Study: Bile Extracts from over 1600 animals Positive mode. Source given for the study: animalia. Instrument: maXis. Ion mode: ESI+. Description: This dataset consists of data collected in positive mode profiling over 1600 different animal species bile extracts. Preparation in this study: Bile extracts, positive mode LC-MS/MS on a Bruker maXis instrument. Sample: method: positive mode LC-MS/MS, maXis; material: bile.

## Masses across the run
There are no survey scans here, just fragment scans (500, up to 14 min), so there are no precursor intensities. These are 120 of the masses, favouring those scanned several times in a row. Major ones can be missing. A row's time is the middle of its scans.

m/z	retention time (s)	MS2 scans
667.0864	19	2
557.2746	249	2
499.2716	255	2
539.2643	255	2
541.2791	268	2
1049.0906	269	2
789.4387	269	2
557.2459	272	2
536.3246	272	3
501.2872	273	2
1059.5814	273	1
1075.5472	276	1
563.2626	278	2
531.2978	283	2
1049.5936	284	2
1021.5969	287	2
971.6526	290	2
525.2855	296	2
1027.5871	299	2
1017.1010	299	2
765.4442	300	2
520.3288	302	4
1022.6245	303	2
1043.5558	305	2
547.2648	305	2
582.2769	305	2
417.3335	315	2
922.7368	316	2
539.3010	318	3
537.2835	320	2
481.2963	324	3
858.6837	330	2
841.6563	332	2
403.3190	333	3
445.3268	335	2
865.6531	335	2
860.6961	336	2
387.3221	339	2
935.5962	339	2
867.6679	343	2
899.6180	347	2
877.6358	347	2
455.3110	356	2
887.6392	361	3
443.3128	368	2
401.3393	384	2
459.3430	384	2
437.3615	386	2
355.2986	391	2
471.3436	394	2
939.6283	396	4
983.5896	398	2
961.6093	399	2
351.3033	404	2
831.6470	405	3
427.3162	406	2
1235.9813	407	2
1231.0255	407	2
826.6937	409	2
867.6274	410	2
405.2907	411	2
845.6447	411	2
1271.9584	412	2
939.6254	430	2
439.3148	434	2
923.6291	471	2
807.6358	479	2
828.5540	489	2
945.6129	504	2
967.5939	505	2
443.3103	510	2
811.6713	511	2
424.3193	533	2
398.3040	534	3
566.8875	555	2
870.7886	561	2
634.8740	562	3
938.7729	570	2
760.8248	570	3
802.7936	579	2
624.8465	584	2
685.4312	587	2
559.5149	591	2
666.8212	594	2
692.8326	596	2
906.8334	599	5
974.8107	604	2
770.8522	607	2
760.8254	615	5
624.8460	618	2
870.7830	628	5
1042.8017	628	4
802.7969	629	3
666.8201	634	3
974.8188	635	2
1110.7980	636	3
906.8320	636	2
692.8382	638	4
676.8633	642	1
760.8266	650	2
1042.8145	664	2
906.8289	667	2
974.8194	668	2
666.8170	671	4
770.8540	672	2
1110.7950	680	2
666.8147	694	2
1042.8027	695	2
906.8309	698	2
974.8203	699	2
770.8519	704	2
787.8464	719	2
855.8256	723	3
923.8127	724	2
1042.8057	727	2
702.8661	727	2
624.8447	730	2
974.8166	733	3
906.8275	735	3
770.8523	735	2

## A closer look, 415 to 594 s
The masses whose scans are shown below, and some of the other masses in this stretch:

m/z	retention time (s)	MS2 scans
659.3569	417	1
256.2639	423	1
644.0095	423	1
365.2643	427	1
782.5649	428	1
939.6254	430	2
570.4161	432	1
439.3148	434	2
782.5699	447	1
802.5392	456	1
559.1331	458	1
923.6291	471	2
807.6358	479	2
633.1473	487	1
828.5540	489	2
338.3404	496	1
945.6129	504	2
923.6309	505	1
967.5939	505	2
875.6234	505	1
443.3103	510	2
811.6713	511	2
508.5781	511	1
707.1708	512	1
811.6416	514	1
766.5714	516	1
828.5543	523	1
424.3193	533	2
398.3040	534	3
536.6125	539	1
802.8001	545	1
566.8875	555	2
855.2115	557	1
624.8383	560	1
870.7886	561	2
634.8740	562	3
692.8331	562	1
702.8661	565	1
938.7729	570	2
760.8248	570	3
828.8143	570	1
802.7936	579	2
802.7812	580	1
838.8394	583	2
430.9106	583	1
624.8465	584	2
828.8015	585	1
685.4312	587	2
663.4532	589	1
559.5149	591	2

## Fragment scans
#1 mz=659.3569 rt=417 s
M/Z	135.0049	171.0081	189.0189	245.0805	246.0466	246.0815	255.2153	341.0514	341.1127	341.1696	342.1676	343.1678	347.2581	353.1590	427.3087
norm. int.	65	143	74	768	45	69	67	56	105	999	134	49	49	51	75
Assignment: Composition C38H52NaO8+; not identified further.
Annotated peaks: 427.3087 = C24H43O6+; 341.1696 = C19H26NaO4+; 341.1127 = C21H18NaO3+; 245.0805 = C14H13O4+; 135.0049 = C5H4NaO3+

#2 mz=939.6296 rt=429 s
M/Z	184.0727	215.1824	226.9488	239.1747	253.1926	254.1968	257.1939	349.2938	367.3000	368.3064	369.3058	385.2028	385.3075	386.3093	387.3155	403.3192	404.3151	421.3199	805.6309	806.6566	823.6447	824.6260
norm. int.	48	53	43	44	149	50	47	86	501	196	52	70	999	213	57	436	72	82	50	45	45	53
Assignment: Ion formula probably C54H92KO10+. This ion alone may not settle the call.
Annotated peaks: 823.6447 = C52H87O7+; 421.3199 = C28H46K+; 403.3192 = C26H43O3+; 385.3075 = C26H41O2+; 349.2938 = C19H41O5+; 239.1747 = C13H28KO+

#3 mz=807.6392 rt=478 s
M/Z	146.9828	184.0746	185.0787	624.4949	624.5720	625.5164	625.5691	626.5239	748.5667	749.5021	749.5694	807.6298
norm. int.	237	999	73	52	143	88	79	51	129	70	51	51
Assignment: Ion formula probably C45H89N2NaO6P+.
Annotated peaks: 807.6298 = C45H89N2NaO6P+ (precursor); 748.5667 = C42H80NNaO6P+

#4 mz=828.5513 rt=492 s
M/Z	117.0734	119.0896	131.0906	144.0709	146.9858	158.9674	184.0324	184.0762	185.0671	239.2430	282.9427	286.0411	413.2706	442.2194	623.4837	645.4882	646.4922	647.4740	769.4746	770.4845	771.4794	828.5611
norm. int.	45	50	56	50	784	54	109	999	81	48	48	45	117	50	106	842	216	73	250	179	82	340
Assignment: Ion formula probably C46H80NNaO8P+.
Annotated peaks: 769.4746 = C43H71NaO8P+; 184.0762 = C12H10NO+

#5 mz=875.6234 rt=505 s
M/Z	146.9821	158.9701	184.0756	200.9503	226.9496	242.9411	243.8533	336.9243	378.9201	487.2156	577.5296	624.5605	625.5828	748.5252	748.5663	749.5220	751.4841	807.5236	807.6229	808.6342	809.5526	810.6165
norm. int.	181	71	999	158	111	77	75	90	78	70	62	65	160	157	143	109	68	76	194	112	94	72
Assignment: Likely the lipid PC 42:8 (C50H84NO8P, [M+NH4]+).
Annotated peaks: 809.5526 = C48H78N2O6P+; 748.5252 = C43H75NO7P+; 487.2156 = C22H36N2O8P+; 184.0756 = C12H10NO+; 158.9701 = CH4O7P+

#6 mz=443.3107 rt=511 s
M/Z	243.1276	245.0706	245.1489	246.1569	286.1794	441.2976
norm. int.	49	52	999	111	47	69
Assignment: Tentative formulas, best first: C23H43N2O6+ 0.19. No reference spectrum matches.

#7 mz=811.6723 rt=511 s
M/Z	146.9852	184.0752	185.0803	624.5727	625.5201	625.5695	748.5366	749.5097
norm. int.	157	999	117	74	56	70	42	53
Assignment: C47H92N2O6P+; most likely C47H91N2O6P as [M+H]+. No structure assigned.
Annotated peaks: 184.0752 = C12H10NO+; 146.9852 = C4H4O4P+

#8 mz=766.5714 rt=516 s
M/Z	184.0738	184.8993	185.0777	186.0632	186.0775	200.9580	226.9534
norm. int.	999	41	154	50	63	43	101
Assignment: Composition C44H81NO7P+; not identified further. This scan alone may not settle the call.
Annotated peaks: 186.0775 = C8H12NO4+

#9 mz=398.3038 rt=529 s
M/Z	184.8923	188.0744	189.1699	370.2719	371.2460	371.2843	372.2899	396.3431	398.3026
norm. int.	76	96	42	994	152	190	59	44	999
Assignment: Precursor loses C2H4 to 370.2719. Tentative formulas, best first: C26H40NO2+ 0.56. Top candidate: [M+H]+ of C26H39NO2. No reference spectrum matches.

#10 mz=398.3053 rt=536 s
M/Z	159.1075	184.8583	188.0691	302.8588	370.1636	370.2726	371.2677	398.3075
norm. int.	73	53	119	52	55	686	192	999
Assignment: Precursor loses C2H4 to 370.2726. Tentative formulas, best first: C26H40NO2+ 0.40. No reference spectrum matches.

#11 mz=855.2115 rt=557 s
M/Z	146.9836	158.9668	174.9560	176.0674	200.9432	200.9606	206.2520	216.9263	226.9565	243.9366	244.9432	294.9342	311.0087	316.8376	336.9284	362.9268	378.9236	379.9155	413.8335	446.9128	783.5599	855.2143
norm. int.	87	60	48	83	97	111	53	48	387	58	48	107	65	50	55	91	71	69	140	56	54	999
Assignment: Ion formula probably C42H40NaO18+. This scan alone may not settle the call.

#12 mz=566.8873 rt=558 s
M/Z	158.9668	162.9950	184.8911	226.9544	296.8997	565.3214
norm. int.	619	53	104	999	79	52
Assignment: Likely salt cluster ion.

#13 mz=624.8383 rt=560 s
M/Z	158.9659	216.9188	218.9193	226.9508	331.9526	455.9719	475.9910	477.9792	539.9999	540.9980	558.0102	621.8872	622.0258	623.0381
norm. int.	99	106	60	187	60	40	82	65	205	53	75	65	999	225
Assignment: Likely inorganic or metal-containing ion. This scan alone may not settle the call.

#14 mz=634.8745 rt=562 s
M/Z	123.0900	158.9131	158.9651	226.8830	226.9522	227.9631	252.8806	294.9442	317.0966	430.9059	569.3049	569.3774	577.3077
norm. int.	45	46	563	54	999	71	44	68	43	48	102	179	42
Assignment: Likely salt cluster ion. This scan alone may not settle the call.

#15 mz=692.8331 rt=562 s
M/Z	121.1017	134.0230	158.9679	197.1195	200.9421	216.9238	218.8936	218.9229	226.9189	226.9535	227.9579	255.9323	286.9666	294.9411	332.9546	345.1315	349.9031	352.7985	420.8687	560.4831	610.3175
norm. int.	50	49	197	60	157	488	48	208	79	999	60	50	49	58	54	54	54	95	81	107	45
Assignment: Likely inorganic or metal-containing ion.

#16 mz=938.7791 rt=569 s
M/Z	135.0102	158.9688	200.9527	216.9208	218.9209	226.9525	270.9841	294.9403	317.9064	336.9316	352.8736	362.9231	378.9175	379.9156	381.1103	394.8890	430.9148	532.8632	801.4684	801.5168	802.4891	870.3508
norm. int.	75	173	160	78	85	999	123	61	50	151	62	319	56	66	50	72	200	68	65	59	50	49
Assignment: Ion formula probably C57H105NNaO7+. This ion alone may not settle the call. Much of the strong signal is not assigned to this ion.

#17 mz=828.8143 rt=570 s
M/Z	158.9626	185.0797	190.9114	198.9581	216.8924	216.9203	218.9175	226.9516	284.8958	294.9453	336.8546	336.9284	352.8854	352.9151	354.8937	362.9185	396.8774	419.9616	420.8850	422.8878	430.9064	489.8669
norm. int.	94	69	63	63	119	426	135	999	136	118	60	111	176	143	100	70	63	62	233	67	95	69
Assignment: Probably not a sample metabolite as such: salt cluster ion, C11H11O22ClNa13+.

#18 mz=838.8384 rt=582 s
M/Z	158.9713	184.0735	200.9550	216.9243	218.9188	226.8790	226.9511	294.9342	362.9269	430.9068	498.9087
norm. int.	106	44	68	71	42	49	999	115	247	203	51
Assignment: Likely salt cluster ion.

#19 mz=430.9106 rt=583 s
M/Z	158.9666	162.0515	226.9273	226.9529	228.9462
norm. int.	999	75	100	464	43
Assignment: Likely salt cluster ion.

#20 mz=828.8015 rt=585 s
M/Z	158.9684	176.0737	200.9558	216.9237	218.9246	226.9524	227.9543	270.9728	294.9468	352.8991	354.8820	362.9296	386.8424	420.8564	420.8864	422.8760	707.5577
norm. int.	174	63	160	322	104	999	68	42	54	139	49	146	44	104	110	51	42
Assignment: Probably not a sample metabolite as such: salt cluster ion, C11H11O22ClNa13+. This scan alone may not settle the call.

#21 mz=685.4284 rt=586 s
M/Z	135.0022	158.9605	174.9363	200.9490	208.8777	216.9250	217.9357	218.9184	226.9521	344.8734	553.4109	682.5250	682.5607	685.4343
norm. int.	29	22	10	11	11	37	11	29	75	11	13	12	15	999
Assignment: Composition C42H63NaO4P+; not identified further. This ion alone may not settle the call.

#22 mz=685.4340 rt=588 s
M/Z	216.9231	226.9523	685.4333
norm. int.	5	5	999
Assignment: Composition C42H63NaO4P+; not identified further. This ion alone may not settle the call.

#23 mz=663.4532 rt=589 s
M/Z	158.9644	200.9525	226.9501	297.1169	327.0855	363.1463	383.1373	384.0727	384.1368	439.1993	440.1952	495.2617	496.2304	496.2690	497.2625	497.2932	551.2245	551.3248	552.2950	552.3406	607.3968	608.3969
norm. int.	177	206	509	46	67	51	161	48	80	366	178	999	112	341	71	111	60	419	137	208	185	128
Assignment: C42H64O4P+; most likely C42H63O4P as [M+H]+. No structure assigned.
Structure candidates for C42H63O4P [M+H]+, most likely first: Tris(2,4-di-tert-butylphenyl)phosphate, CC(C)(C)c1ccc(OP(=O)(Oc2ccc(C(C)(C)C)cc2C(C)(C)C)Oc2ccc(C(C)(C)C)cc2C(C)(C)C)c(C(C)(C)C)c1: 0.23; tris(2,6-ditert-butylphenyl) phosphate, CC(C)(C)c1cccc(C(C)(C)C)c1OP(=O)(Oc1c(C(C)(C)C)cccc1C(C)(C)C)Oc1c(C(C)(C)C)cccc1C(C)(C)C: 0.05; tris(2,5-ditert-butylphenyl) phosphate, CC(C)(C)c1ccc(C(C)(C)C)c(OP(=O)(Oc2cc(C(C)(C)C)ccc2C(C)(C)C)Oc2cc(C(C)(C)C)ccc2C(C)(C)C)c1: 0.04; not listed: 0.68
Annotated peaks: 551.3248 = C34H48O4P+; 495.2617 = C30H40O4P+; 439.1993 = C26H32O4P+; 383.1373 = C22H24O4P+

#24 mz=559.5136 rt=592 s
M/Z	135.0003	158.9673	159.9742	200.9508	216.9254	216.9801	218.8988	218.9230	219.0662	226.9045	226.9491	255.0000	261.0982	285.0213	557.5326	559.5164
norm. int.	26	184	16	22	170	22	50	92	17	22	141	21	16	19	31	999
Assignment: Likely inorganic or metal-containing ion.

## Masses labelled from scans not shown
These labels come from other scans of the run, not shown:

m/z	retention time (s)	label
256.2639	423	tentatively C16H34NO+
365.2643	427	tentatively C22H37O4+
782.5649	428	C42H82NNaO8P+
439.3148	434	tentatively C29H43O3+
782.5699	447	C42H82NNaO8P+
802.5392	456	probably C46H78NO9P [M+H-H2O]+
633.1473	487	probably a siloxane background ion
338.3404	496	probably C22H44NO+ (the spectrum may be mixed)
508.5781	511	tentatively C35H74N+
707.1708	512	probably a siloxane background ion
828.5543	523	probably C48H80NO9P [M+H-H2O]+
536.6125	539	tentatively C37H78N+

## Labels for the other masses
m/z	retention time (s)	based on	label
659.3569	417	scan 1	C38H52NaO8+
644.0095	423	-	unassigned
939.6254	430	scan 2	tentatively C54H92KO10+
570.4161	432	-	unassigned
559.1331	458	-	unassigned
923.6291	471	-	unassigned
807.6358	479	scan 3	tentatively C45H89N2NaO6P+
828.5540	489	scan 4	tentatively C46H80NNaO8P+
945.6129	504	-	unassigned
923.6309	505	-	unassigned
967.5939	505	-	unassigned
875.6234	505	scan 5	likely PC 42:8, C50H84NO8P [M+NH4]+
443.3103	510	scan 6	unassigned
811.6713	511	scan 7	probably C47H91N2O6P [M+H]+
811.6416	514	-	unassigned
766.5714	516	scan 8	probably C44H81NO7P+
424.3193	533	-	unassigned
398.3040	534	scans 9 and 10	unassigned
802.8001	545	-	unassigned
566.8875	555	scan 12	probably a salt cluster ion
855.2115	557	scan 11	tentatively C42H40NaO18+
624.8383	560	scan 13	probably an inorganic or metal-containing ion
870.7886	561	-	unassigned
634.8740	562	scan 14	probably a salt cluster ion
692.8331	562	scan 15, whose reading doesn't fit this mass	unassigned
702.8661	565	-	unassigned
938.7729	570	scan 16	tentatively C57H105NNaO7+ (the spectrum may be mixed)
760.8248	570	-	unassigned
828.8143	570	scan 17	probably a salt cluster ion
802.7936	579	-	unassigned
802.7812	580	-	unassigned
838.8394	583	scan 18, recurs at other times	probably a salt cluster ion (perhaps background, or a peak's tail)
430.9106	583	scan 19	probably a salt cluster ion
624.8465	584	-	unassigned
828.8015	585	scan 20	probably a salt cluster ion
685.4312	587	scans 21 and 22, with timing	probably [M+Na]+ of the molecule that gives 663.4532 (C42H63O4P)
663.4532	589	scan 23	probably C42H63O4P [M+H]+
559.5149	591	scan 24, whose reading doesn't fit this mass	unassigned

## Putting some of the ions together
- At 589 s, 2 masses probably come from one molecule, C42H63O4P: 663.4532 [M+H]+ and 685.4312 [M+Na]+.